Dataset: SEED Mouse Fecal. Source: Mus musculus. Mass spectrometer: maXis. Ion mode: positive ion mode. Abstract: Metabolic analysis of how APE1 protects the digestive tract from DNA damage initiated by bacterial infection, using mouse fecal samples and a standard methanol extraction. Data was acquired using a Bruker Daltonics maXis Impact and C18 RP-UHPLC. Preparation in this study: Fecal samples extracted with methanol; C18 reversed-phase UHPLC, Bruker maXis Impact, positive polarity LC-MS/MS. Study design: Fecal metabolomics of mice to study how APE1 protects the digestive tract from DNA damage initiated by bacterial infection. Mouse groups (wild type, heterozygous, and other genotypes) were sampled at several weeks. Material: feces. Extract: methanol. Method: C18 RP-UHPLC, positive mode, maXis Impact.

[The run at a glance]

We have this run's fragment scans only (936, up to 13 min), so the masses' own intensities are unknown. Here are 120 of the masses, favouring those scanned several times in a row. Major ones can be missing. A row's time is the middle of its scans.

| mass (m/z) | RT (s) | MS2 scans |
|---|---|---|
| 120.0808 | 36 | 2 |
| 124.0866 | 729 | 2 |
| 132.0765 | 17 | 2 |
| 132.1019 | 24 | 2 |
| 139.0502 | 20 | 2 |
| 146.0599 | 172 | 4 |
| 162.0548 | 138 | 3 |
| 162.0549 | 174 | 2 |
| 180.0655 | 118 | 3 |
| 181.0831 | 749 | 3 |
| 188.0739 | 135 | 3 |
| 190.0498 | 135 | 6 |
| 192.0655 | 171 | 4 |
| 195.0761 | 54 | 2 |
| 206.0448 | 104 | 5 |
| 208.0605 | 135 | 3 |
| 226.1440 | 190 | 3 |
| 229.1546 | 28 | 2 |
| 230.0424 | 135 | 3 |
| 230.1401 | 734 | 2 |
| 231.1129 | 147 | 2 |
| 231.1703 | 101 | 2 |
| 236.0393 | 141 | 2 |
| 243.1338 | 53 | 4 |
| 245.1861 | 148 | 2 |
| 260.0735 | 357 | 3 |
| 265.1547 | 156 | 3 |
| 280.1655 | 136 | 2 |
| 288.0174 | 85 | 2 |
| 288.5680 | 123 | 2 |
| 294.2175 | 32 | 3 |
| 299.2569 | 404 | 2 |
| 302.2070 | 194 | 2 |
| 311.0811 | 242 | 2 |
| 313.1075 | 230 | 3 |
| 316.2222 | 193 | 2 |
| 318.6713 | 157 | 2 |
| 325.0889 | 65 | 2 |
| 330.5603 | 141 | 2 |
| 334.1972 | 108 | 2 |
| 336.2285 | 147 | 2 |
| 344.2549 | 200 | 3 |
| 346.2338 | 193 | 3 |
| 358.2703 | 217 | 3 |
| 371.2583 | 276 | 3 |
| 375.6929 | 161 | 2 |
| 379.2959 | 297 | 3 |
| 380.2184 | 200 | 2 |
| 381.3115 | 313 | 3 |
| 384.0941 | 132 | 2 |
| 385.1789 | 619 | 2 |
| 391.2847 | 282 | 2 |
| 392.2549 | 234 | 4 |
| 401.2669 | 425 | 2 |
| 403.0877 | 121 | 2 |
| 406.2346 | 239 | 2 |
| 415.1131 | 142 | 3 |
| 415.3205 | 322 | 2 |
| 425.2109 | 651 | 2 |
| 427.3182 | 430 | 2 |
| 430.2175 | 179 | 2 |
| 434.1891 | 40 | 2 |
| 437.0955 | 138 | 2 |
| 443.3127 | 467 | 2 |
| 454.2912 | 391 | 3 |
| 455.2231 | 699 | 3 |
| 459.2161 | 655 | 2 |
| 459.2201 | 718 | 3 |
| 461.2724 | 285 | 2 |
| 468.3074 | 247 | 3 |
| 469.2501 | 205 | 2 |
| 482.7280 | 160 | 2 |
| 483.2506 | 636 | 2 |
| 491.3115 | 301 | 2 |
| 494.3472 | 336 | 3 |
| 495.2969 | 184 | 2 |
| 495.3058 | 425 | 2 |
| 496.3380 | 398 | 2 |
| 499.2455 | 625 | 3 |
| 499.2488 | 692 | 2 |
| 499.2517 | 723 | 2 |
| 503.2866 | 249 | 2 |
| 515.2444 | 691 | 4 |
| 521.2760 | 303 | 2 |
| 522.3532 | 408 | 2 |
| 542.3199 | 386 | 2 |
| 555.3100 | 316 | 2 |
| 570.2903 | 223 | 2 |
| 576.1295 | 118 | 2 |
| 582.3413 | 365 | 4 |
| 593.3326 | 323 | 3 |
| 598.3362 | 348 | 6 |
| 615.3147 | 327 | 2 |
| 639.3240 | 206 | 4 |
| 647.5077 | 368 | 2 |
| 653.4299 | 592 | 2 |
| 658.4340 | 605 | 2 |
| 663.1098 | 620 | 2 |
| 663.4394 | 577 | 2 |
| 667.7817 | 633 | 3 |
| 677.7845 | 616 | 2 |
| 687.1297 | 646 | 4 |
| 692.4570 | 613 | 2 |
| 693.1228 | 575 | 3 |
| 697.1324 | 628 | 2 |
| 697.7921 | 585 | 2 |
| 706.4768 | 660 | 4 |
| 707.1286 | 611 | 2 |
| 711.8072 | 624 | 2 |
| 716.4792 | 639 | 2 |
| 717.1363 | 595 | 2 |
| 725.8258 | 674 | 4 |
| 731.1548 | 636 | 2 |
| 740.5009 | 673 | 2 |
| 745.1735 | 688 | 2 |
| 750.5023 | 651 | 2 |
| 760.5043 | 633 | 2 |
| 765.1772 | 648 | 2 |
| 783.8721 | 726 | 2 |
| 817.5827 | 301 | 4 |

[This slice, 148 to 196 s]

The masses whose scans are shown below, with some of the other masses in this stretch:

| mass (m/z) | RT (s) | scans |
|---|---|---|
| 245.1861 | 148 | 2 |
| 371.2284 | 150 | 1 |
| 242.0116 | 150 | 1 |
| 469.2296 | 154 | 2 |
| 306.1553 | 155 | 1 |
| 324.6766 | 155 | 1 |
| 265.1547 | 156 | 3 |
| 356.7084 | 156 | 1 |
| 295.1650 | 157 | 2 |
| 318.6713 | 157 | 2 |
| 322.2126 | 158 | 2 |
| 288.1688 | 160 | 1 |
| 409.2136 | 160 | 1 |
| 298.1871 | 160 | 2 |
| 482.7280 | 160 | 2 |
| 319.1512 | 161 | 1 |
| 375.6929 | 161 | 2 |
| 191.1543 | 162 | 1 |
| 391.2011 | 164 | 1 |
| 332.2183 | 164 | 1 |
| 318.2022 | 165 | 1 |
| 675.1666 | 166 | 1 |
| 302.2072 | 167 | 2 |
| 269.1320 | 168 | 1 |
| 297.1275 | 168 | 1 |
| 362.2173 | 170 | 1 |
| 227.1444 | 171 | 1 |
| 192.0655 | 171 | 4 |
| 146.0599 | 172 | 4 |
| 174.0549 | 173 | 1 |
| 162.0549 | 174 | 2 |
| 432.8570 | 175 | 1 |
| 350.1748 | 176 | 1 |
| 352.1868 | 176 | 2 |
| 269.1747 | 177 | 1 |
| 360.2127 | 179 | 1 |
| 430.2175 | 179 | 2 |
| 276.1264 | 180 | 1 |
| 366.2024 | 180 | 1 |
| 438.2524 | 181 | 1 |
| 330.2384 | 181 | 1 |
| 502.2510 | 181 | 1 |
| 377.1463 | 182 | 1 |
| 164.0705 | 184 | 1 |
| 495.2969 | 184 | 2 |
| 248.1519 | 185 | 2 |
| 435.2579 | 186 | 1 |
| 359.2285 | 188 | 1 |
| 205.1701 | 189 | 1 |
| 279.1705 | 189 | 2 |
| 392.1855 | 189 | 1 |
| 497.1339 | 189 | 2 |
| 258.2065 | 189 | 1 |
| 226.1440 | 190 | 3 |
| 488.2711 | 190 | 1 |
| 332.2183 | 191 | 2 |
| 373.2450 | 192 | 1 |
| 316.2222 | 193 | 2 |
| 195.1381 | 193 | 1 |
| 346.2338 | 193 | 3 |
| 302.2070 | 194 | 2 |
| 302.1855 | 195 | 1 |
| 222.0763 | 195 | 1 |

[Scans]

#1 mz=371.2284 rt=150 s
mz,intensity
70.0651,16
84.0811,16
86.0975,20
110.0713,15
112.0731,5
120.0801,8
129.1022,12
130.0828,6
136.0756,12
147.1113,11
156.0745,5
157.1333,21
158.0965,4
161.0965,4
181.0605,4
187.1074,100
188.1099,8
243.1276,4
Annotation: Fragments with one fitting formula: 120.0801 C8H10N+, 86.0975 C5H12N+, 84.0811 C5H10N+, 70.0651 C4H8N+. Formula candidates: C17H31N4O5+ 0.11.

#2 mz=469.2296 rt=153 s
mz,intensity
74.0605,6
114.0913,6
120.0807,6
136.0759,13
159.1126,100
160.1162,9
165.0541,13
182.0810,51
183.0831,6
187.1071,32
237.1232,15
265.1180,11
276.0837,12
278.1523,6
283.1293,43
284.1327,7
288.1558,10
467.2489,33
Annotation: C21H33N4O8+; most likely C21H32N4O8 as [M+H]+. No structure assigned. Class: Polypeptides.
Peaks: 74.0605 C3H8NO+; 114.0913 C6H12NO+; 120.0807 C8H10N+; 136.0759 C8H10NO+; 159.1126 C7H15N2O2+; 165.0541 C9H9O3+; 182.0810 C9H12NO3+; 187.1071 C8H15N2O3+; 237.1232 C12H17N2O3+; 265.1180 C13H17N2O4+; 278.1523 C19H20NO+; 283.1293 C13H19N2O5+; 288.1558 C12H22N3O5+
Structure candidates for C21H32N4O8 [M+H]+, most likely first: CC(C)C(NC(=O)C(N)CO)C(=O)NC(C(=O)NC(Cc1ccc(O)cc1)C(=O)O)C(C)O (in silico): 19%; none of these: 81%

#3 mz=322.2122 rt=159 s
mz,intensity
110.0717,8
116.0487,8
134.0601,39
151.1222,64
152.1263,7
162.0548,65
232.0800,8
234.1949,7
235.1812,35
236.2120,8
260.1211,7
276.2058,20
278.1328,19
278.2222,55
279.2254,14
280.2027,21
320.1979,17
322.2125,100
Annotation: The ion is C17H28N3O3+.
Peaks: 110.0717 C5H8N3+; 116.0487 C8H6N+; 134.0601 C8H8NO+; 151.1222 C9H15N2+; 162.0548 C9H8NO2+; 234.1949 C14H24N3+ loss of C3H4O3; 235.1812 C14H23N2O+ loss of C3H5NO2; 236.2120 C14H26N3+ loss of C3H2O3; 276.2058 C16H26N3O+ loss of CH2O2; 278.2222 C16H28N3O+ loss of CO2; 280.2027 C15H26N3O2+ loss of C2H2O; 322.2125 precursor

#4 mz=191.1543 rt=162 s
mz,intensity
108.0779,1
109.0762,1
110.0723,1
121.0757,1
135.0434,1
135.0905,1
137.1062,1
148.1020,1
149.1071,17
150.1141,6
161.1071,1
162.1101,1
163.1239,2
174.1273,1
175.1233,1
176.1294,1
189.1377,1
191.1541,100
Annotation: C12H19N2+; most likely C12H18N2 as [M+H]+. No structure assigned.
Peaks: 109.0762 C6H9N2+ loss of C6H10; 121.0757 C7H9N2+ loss of C5H10; 135.0905 C8H11N2+ loss of C4H8; 149.1071 C9H13N2+ loss of C3H6; 150.1141 C9H14N2+•; 161.1071 C10H13N2+ loss of C2H6; 163.1239 C10H15N2+ loss of C2H4; 191.1541 precursor

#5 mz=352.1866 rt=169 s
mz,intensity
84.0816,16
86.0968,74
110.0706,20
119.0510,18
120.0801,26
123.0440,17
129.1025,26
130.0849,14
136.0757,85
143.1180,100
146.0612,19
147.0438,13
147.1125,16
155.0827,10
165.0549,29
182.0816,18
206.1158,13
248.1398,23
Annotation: C17H26N3O5+; most likely C17H25N3O5 as [M+H]+. No structure assigned.
Peaks: 84.0816 C5H10N+; 86.0968 C5H12N+; 110.0706 C5H8N3+; 120.0801 C8H10N+; 123.0440 C7H7O2+; 129.1025 C6H13N2O+; 130.0849 C6H12NO2+; 136.0757 C8H10NO+; 143.1180 C7H15N2O+; 147.0438 C9H7O2+; 147.1125 C6H15N2O2+; 165.0549 C9H9O3+; 182.0816 C9H12NO3+; 206.1158 C12H16NO2+; 248.1398 C13H18N3O2+
Structure candidates for C17H25N3O5 [M+H]+, most likely first: Gly-Leu-Tyr, CC(C)CC(NC(=O)CN)C(=O)NC(Cc1ccc(O)cc1)C(=O)O: 8%; Leu-Gly-Tyr, CC(C)CC(N)C(=O)NCC(=O)NC(Cc1ccc(O)cc1)C(=O)O: 5%; none of these: 87%

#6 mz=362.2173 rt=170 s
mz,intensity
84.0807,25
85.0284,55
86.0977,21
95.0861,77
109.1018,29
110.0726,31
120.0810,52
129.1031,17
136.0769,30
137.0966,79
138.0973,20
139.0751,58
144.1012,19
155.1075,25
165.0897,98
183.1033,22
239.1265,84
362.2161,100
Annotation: Probably CAR 10:1;O3, C17H31NO7, as [M+H]+.
Peaks: 84.0807 C5H10N+; 85.0284 C4H5O2+; 95.0861 C7H11+; 109.1018 C8H13+; 120.0810 C8H10N+; 137.0966 C9H13O+; 139.0751 C8H11O2+; 144.1012 C7H14NO2+; 155.1075 C9H15O2+; 165.0897 C10H13O2+; 183.1033 C13H13N+•; 362.2161 precursor

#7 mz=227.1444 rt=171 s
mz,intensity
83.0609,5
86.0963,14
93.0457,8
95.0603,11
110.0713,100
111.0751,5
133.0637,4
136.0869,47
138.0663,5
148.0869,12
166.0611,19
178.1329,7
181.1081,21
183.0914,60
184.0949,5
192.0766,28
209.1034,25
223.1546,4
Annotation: Not annotated.

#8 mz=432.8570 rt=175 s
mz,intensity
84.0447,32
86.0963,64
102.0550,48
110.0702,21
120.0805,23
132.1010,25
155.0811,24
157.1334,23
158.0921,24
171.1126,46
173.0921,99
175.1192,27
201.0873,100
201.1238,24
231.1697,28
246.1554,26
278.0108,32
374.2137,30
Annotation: Fragments with one fitting formula: 120.0805 C8H10N+, 102.0550 C4H8NO2+, 86.0963 C5H12N+, 84.0447 C4H6NO+.

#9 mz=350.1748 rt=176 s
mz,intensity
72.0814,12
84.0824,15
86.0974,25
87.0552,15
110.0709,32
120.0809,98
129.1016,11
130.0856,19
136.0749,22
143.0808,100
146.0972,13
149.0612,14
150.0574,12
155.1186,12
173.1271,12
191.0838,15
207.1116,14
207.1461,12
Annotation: C14H28N3O5S+; most likely C14H27N3O5S as [M+H]+. No structure assigned. This scan alone may not settle the call.
Peaks: 72.0814 C4H10N+; 86.0974 C5H12N+; 87.0552 C3H7N2O+; 110.0709 C5H8N3+; 120.0809 C8H10N+; 129.1016 C6H13N2O+; 130.0856 C6H12NO2+; 136.0749 C8H10NO+; 143.0808 C6H11N2O2+; 146.0972 C10H12N+; 150.0574 C5H12NO2S+; 155.1186 C8H15N2O+; 173.1271 C8H17N2O2+; 191.0838 C7H15N2O2S+; 207.1116 C11H15N2O2+
Structure candidates for C14H27N3O5S [M+H]+, most likely first: Ser-Leu-Met, CSCCC(NC(=O)C(CC(C)C)NC(=O)C(N)CO)C(=O)O: 7%; Leu-Ser-Met, CSCCC(NC(=O)C(CO)NC(=O)C(N)CC(C)C)C(=O)O: 3%; Ser-Ile-Met, CCC(C)C(NC(=O)C(N)CO)C(=O)NC(CCSC)C(=O)O: 3%; Ile-Ser-Met, CCC(C)C(N)C(=O)NC(CO)C(=O)NC(CCSC)C(=O)O: 3%; none of these: 84%

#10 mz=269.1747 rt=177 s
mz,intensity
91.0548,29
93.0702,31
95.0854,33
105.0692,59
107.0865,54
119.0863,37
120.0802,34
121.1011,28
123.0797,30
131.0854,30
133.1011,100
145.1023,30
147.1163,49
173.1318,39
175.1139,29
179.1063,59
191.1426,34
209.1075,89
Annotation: Fragments with one fitting formula: 147.1163 C11H15+, 133.1011 C10H13+, 121.1011 C9H13+, 120.0802 C8H10N+, 119.0863 C9H11+, 107.0865 C8H11+, 95.0854 C7H11+, 93.0702 C7H9+, 91.0548 C7H7+.

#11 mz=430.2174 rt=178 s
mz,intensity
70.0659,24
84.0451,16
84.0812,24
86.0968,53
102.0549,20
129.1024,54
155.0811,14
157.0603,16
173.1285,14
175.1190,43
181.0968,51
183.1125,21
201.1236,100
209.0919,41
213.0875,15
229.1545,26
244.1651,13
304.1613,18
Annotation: Fragments with one fitting formula: 157.0603 C6H9N2O3+, 102.0549 C4H8NO2+, 86.0968 C5H12N+, 84.0812 C5H10N+, 84.0451 C4H6NO+, 70.0659 C4H8N+. Formula candidates: C19H32N3O8+ 0.11.

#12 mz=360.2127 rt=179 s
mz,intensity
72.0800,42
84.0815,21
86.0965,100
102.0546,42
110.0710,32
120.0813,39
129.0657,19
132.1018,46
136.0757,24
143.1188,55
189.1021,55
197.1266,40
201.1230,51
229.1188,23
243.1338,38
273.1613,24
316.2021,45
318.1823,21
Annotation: Best ion formula, uncertain: C16H30N3O6+.
Peaks: 72.0800 C4H10N+; 84.0815 C5H10N+; 86.0965 C5H12N+; 102.0546 C4H8NO2+; 110.0710 C5H8N3+; 120.0813 C8H10N+; 129.0657 C5H9N2O2+; 132.1018 C6H14NO2+; 136.0757 C8H10NO+; 143.1188 C7H15N2O+; 189.1021 C11H13N2O+; 201.1230 C9H17N2O3+; 229.1188 C10H17N2O4+; 243.1338 C11H19N2O4+
Structure candidates for C16H29N3O6 [M+H]+, most likely first: Glu-Val-Leu, CC(C)CC(NC(=O)C(NC(=O)C(N)CCC(=O)O)C(C)C)C(=O)O: 15%; Glu-Ile-Val, CCC(C)C(NC(=O)C(N)CCC(=O)O)C(=O)NC(C(=O)O)C(C)C: 7%; Val-Glu-Leu, CC(C)CC(NC(=O)C(CCC(=O)O)NC(=O)C(N)C(C)C)C(=O)O: 5%; Ile-Glu-Val, CCC(C)C(N)C(=O)NC(CCC(=O)O)C(=O)NC(C(=O)O)C(C)C: 4%; none of these: 69%

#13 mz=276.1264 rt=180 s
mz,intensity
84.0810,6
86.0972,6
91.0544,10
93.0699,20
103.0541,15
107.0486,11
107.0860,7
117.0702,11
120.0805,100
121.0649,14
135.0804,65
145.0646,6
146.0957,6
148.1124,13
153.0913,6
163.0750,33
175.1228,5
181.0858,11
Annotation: Formula candidates: C12H22NO4S+ 0.74. If right, neutral C12H21NO4S, [M+H]+. If C12H22NO4S+: assigned product ions: 181.0858 C10H13O3+, 163.0750 C10H11O2+, 153.0913 C9H13O2+, 148.1124 C10H14N+, 146.0957 C10H12N+, 145.0646 C10H9O+, 135.0804 C9H11O+, 121.0649 C8H9O+, 120.0805 C8H10N+, 117.0702 C9H9+, 107.0860 C8H11+, 107.0486 C7H7O+, 103.0541 C8H7+, 93.0699 C7H9+, 91.0544 C7H7+, 86.0972 C5H12N+, 84.0810 C5H10N+.

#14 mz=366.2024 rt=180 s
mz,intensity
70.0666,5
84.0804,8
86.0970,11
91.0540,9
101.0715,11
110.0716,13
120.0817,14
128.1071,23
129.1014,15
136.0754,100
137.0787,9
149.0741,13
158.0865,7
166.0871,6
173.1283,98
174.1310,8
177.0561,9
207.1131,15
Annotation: C18H28N3O5+; most likely C18H27N3O5 as [M+H]+. No structure assigned.
Peaks: 84.0804 C5H10N+; 86.0970 C5H12N+; 91.0540 C7H7+; 101.0715 C4H9N2O+; 110.0716 C5H8N3+; 120.0817 C8H10N+; 128.1071 C7H14NO+; 129.1014 C6H13N2O+; 136.0754 C8H10NO+; 166.0871 C9H12NO2+; 173.1283 C8H17N2O2+; 207.1131 C11H15N2O2+
Structure candidates for C18H27N3O5 [M+H]+, most likely first: Ala-Tyr-Leu, CC(C)CC(NC(=O)C(Cc1ccc(O)cc1)NC(=O)C(C)N)C(=O)O: 5%; Ala-Tyr-Ile, CCC(C)C(NC(=O)C(Cc1ccc(O)cc1)NC(=O)C(C)N)C(=O)O: 4%; Tyr-Ala-Leu, CC(C)CC(NC(=O)C(C)NC(=O)C(N)Cc1ccc(O)cc1)C(=O)O: 4%; none of these: 87%

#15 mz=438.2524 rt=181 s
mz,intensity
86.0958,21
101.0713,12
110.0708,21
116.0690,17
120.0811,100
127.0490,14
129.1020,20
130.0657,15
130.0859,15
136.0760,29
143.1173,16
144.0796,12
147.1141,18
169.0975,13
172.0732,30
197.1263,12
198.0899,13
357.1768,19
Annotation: Fragments with one fitting formula: 130.0657 C9H8N+, 120.0811 C8H10N+, 101.0713 C4H9N2O+, 86.0958 C5H12N+.

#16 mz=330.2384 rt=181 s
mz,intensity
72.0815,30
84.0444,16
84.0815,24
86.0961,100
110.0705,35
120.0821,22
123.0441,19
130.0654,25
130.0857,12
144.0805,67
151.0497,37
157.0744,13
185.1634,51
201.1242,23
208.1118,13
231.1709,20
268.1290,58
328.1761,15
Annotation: Best ion formula, uncertain: C16H32N3O4+.
Peaks: 72.0815 C4H10N+; 84.0444 C4H6NO+; 84.0815 C5H10N+; 86.0961 C5H12N+; 110.0705 C5H8N3+; 123.0441 C7H7O2+; 130.0654 C9H8N+; 130.0857 C6H12NO2+; 144.0805 C10H10N+; 151.0497 C7H7N2O2+; 185.1634 C10H21N2O+; 201.1242 C9H17N2O3+; 231.1709 C11H23N2O3+ loss of C5H9NO
Structure candidates for C16H31N3O4 [M+H]+, most likely first: Leu-Val-Val, CC(C)CC(N)C(=O)NC(C(=O)NC(C(=O)O)C(C)C)C(C)C: 10%; Ile-Val-Val, CCC(C)C(N)C(=O)NC(C(=O)NC(C(=O)O)C(C)C)C(C)C: 5%; Val-Val-Ile, CCC(C)C(NC(=O)C(NC(=O)C(N)C(C)C)C(C)C)C(=O)O: 4%; Val-Ile-Val, CCC(C)C(NC(=O)C(N)C(C)C)C(=O)NC(C(=O)O)C(C)C: 4%; none of these: 77%

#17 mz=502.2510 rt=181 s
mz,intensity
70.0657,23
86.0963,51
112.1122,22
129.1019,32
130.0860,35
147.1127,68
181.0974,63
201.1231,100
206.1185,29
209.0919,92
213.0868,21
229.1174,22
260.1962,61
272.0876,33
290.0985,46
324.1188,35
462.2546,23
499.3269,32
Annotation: Best ion formula, uncertain: C21H36N5O9+. The call may need more than this one scan.
Peaks: 70.0657 C4H8N+; 86.0963 C5H12N+; 112.1122 C7H14N+; 129.1019 C6H13N2O+; 130.0860 C6H12NO2+; 147.1127 C6H15N2O2+; 181.0974 C9H13N2O2+; 201.1231 C9H17N2O3+; 206.1185 C12H16NO2+; 209.0919 C10H13N2O3+; 213.0868 C9H13N2O4+; 229.1174 C10H17N2O4+; 260.1962 C12H26N3O3+; 272.0876 C10H14N3O6+; 290.0985 C10H16N3O7+; 324.1188 C14H18N3O6+

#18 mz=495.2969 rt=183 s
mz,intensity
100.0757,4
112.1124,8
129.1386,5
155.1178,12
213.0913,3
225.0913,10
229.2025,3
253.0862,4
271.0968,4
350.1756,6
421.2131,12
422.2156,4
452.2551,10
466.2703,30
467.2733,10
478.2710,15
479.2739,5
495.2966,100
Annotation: C28H39N4O4+; most likely C28H38N4O4 as [M+H]+. No structure assigned. Class: Macrolactams.
Peaks: 100.0757 C5H10NO+; 112.1124 C7H14N+; 129.1386 C7H17N2+; 155.1178 C8H15N2O+; 213.0913 C14H13O2+; 225.0913 C15H13O2+; 229.2025 C11H25N4O+; 253.0862 C16H13O3+; 350.1756 C22H24NO3+; 421.2131 C25H29N2O4+ loss of C3H10N2; 452.2551 C26H34N3O4+ loss of C2H5N; 466.2703 C27H36N3O4+ loss of CH3N; 478.2710 C28H36N3O4+ loss of NH3; 495.2966 precursor
Structure candidates for C28H38N4O4 [M+H]+, most likely first: O=C1CC2NCCCNCCCCN(CCCN1)C(=O)CCc1ccc(O)c(c1)Oc1ccc2cc1 (in silico): 17%; none of these: 83%

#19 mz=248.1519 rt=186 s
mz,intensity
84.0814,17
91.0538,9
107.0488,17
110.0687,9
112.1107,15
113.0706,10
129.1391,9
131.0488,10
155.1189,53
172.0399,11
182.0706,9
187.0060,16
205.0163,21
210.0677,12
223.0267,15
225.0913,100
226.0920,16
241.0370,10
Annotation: Fragments with one fitting formula: 155.1189 C8H15N2O+, 129.1391 C7H17N2+, 113.0706 C5H9N2O+, 112.1107 C7H14N+, 84.0814 C5H10N+.

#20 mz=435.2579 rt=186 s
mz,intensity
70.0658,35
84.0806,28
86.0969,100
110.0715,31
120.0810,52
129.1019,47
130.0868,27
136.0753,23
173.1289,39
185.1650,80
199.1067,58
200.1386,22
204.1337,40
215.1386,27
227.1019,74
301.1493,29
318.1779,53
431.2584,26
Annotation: Fragments with one fitting formula: 130.0868 C6H12NO2+, 120.0810 C8H10N+, 86.0969 C5H12N+, 84.0806 C5H10N+, 70.0658 C4H8N+.

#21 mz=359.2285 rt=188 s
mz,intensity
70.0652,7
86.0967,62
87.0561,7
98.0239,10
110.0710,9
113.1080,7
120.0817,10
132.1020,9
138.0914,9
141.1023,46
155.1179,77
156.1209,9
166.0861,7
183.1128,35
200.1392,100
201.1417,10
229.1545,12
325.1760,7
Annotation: C16H31N4O5+; most likely C16H30N4O5 as [M+H]+. No structure assigned. Class: Polypeptides.
Peaks: 70.0652 C4H8N+; 86.0967 C5H12N+; 87.0561 C3H7N2O+; 98.0239 C4H4NO2+; 110.0710 C5H8N3+; 113.1080 C6H13N2+; 120.0817 C8H10N+; 132.1020 C6H14NO2+; 138.0914 C8H12NO+; 141.1023 C7H13N2O+; 155.1179 C8H15N2O+; 166.0861 C9H12NO2+; 183.1128 C9H15N2O2+; 200.1392 C9H18N3O2+; 229.1545 C11H21N2O3+

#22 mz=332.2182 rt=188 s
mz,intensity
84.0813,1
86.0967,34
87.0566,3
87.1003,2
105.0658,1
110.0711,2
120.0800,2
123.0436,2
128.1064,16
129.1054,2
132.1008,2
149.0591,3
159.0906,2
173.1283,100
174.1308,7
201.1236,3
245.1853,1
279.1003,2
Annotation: C15H30N3O5+; most likely C15H29N3O5 as [M+H]+. No structure assigned. Class: Carboxylic acids and derivatives.
Peaks: 86.0967 C5H12N+; 128.1064 C7H14NO+; 173.1283 C8H17N2O2+
Structure candidates for C15H29N3O5 [M+H]+, most likely first: Ser-Ile-Ile, CCC(C)C(NC(=O)C(NC(=O)C(N)CO)C(C)CC)C(=O)O: 16%; Ser-Ile-Leu, CCC(C)C(NC(=O)C(N)CO)C(=O)NC(CC(C)C)C(=O)O: 10%; Ser-Leu-Leu, CC(C)CC(NC(=O)C(CC(C)C)NC(=O)C(N)CO)C(=O)O: 4%; Ser-Leu-Ile, CCC(C)C(NC(=O)C(CC(C)C)NC(=O)C(N)CO)C(=O)O: 4%; none of these: 66%

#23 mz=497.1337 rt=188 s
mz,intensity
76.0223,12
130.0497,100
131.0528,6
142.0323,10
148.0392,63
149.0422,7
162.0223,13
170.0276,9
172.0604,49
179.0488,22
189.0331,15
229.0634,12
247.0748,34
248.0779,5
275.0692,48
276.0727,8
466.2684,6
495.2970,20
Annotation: C20H25N4O9S+; most likely C20H24N4O9S as [M+H]+. No structure assigned. Class: Carboxylic acids and derivatives.
Peaks: 76.0223 C2H6NS+; 130.0497 C5H8NO3+; 142.0323 C6H8NOS+; 148.0392 C8H6NO2+; 162.0223 C5H8NO3S+; 170.0276 C7H8NO2S+; 172.0604 C7H10NO4+
Structure candidates for C20H24N4O9S [M+H]+, most likely first: CC(=O)NC(CCC(=O)NC(CSC(=O)c1ccccc1NC=O)C(=O)NCC(=O)O)C(=O)O (in silico): 10%; none of these: 90%

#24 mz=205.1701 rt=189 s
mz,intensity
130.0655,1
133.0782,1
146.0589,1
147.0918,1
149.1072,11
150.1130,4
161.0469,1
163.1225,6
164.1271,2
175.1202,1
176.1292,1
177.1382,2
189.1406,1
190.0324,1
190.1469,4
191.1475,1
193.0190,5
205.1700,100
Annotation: C13H21N2+; most likely C13H20N2 as [M+H]+. No structure assigned.
Peaks: 147.0918 C9H11N2+ loss of C4H10; 149.1072 C9H13N2+ loss of C4H8; 163.1225 C10H15N2+ loss of C3H6; 176.1292 C11H16N2+•; 177.1382 C11H17N2+ loss of C2H4; 190.1469 C12H18N2+•; 205.1700 precursor

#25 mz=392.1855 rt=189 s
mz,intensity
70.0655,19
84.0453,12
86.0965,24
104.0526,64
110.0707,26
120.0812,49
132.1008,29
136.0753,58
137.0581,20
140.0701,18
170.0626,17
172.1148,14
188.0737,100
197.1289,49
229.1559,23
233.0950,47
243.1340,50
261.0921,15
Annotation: C16H30N3O6S+; most likely C16H29N3O6S as [M+H]+. No structure assigned.
Peaks: 70.0655 C4H8N+; 84.0453 C4H6NO+; 86.0965 C5H12N+; 104.0526 C4H10NS+; 110.0707 C5H8N3+; 120.0812 C8H10N+; 132.1008 C6H14NO2+; 136.0753 C8H10NO+; 137.0581 C6H7N3O+•; 140.0701 C7H10NO2+; 170.0626 C8H12NOS+; 172.1148 C9H18NS+; 188.0737 C8H14NO2S+; 197.1289 C10H17N2O2+; 229.1559 C11H21N2O3+; 233.0950 C9H17N2O3S+; 243.1340 C11H19N2O4+
Structure candidates for C16H29N3O6S [M+H]+, most likely first: Met-Glu-Leu, CSCCC(N)C(=O)NC(CCC(=O)O)C(=O)NC(CC(C)C)C(=O)O: 8%; Met-Glu-Ile, CCC(C)C(NC(=O)C(CCC(=O)O)NC(=O)C(N)CCSC)C(=O)O: 6%; none of these: 86%

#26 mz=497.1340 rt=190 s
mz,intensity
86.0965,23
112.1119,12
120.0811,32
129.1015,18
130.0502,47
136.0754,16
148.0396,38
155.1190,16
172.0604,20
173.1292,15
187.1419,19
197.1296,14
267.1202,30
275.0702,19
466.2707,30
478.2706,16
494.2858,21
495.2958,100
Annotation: C20H25N4O9S+; most likely C20H24N4O9S as [M+H]+. No structure assigned. Class: Carboxylic acids and derivatives. This scan alone may not settle the call.
Peaks: 86.0965 C5H12N+; 112.1119 C7H14N+; 120.0811 C8H10N+; 129.1015 C6H13N2O+; 130.0502 C5H8NO3+; 136.0754 C8H10NO+; 148.0396 C8H6NO2+; 172.0604 C7H10NO4+; 173.1292 C8H17N2O2+; 197.1296 C10H17N2O2+

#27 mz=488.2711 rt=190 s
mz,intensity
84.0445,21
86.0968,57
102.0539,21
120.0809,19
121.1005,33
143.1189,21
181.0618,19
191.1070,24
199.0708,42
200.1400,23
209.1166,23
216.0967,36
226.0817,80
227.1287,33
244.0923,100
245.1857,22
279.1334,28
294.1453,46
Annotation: C21H38N5O8+; most likely C21H37N5O8 as [M+H]+. No structure assigned. Class: Polypeptides.
Peaks: 84.0445 C4H6NO+; 86.0968 C5H12N+; 102.0539 C4H8NO2+; 120.0809 C8H10N+; 121.1005 C9H13+; 143.1189 C7H15N2O+; 181.0618 C8H9N2O3+; 191.1070 C12H15O2+; 199.0708 C8H11N2O4+; 200.1400 C9H18N3O2+; 209.1166 C12H17O3+; 216.0967 C8H14N3O4+; 226.0817 C9H12N3O4+; 244.0923 C9H14N3O5+; 245.1857 C12H25N2O3+; 279.1334 C14H19N2O4+; 294.1453 C14H20N3O4+
Structure candidates for C21H37N5O8 [M+H]+, most likely first: CC(C)CC(NC(=O)C(CC(C)C)NC(=O)C(CC(N)=O)NC(=O)C(N)CCC(=O)O)C(=O)O (in silico): 6%; CCC(C)C(NC(=O)C(CC(N)=O)NC(=O)C(N)CCC(=O)O)C(=O)NC(CC(C)C)C(=O)O (in silico): 5%; CCC(C)C(NC(=O)C(CC(C)C)NC(=O)C(CC(N)=O)NC(=O)C(N)CCC(=O)O)C(=O)O (in silico): 3%; none of these: 86%

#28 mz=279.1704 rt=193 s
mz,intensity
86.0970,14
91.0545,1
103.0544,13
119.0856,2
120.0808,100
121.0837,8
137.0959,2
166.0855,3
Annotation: [M+H]+ of C15H22N2O3; a weak lead is H-Phe-Leu-OH, CC(C)CC(NC(=O)C(N)Cc1ccccc1)C(=O)O or something close to it. Class: Carboxylic acids and derivatives.
Peaks: 86.0970 C5H12N+; 103.0544 C8H7+; 120.0808 C8H10N+

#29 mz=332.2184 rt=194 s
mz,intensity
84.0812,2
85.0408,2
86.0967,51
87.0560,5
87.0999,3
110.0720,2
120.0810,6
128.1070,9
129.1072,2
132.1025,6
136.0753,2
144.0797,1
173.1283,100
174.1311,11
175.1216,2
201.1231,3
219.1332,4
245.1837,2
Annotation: C15H30N3O5+; most likely C15H29N3O5 as [M+H]+. No structure assigned. Class: Carboxylic acids and derivatives.
Peaks: 86.0967 C5H12N+; 87.0560 C3H7N2O+; 120.0810 C8H10N+; 128.1070 C7H14NO+; 132.1025 C6H14NO2+; 173.1283 C8H17N2O2+
Structure candidates for C15H29N3O5 [M+H]+, most likely first: Ser-Ile-Ile, CCC(C)C(NC(=O)C(NC(=O)C(N)CO)C(C)CC)C(=O)O: 16%; Ser-Ile-Leu, CCC(C)C(NC(=O)C(N)CO)C(=O)NC(CC(C)C)C(=O)O: 10%; Ser-Leu-Leu, CC(C)CC(NC(=O)C(CC(C)C)NC(=O)C(N)CO)C(=O)O: 4%; Ser-Leu-Ile, CCC(C)C(NC(=O)C(CC(C)C)NC(=O)C(N)CO)C(=O)O: 4%; none of these: 66%

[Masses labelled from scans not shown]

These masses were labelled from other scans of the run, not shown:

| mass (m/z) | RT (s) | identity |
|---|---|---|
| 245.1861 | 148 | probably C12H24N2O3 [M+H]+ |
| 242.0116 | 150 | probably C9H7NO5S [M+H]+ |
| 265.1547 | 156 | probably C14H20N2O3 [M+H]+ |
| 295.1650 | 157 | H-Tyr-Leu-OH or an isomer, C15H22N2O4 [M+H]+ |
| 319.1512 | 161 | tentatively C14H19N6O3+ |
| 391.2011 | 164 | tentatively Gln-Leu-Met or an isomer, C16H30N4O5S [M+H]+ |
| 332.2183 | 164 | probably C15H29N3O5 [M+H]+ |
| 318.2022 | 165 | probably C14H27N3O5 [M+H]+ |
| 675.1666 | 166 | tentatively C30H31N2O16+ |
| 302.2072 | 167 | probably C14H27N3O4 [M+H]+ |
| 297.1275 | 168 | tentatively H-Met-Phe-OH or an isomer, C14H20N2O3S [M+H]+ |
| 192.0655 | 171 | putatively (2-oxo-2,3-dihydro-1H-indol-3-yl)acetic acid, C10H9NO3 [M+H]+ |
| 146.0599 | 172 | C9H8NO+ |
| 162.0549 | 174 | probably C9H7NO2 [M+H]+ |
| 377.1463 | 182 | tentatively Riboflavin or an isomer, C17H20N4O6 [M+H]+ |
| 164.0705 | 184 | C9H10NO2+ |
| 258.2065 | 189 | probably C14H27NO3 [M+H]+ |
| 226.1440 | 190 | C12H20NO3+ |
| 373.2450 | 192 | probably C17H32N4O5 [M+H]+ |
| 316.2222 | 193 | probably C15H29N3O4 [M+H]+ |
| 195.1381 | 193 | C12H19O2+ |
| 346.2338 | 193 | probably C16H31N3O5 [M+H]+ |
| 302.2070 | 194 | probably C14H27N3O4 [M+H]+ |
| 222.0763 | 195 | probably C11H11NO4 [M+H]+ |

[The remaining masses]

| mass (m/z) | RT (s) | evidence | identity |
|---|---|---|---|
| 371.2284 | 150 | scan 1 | unlabelled |
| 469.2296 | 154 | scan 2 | probably C21H32N4O8 [M+H]+ |
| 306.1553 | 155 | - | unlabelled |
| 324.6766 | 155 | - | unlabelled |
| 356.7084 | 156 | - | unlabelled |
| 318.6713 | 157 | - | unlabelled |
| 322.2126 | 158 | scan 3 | C17H28N3O3+ |
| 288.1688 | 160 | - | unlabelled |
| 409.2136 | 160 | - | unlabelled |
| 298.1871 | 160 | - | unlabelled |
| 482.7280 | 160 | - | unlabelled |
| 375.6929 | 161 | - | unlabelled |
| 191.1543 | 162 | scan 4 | probably C12H18N2 [M+H]+ |
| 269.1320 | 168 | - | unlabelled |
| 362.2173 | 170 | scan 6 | likely CAR 10:1;O3, C17H31NO7 [M+H]+ |
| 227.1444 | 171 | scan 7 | unlabelled |
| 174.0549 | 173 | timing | probably [M+H-H2O]+ of the molecule that gives 192.0655 (putatively (2-oxo-2,3-dihydro-1H-indol-3-yl)acetic acid) |
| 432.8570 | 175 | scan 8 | unlabelled |
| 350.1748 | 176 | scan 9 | probably C14H27N3O5S [M+H]+ |
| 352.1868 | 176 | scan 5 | probably C17H25N3O5 [M+H]+ |
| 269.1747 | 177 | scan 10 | unlabelled |
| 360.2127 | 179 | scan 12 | tentatively C16H30N3O6+ |
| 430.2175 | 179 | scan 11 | unlabelled |
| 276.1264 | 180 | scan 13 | unlabelled |
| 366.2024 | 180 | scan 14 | probably C18H27N3O5 [M+H]+ |
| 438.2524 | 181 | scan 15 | unlabelled |
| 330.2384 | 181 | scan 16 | tentatively C16H32N3O4+ |
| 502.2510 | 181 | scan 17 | tentatively C21H36N5O9+ |
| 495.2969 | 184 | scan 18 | probably C28H38N4O4 [M+H]+ |
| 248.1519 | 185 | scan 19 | unlabelled |
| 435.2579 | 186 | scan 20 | unlabelled |
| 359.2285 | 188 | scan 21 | probably C16H30N4O5 [M+H]+ |
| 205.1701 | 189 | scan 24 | probably C13H20N2 [M+H]+ |
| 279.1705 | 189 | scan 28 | tentatively H-Phe-Leu-OH or an isomer, C15H22N2O3 [M+H]+ |
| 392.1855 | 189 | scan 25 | probably C16H29N3O6S [M+H]+ |
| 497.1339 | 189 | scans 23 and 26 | probably C20H24N4O9S [M+H]+ |
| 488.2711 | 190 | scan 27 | probably C21H37N5O8 [M+H]+ |
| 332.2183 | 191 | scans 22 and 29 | probably C15H29N3O5 [M+H]+ |
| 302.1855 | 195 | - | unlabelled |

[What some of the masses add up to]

- At 171 s, 2 masses probably come from one molecule, putatively (2-oxo-2,3-dihydro-1H-indol-3-yl)acetic acid (C10H9NO3): 192.0655 [M+H]+ and 174.0549 [M+H-H2O]+.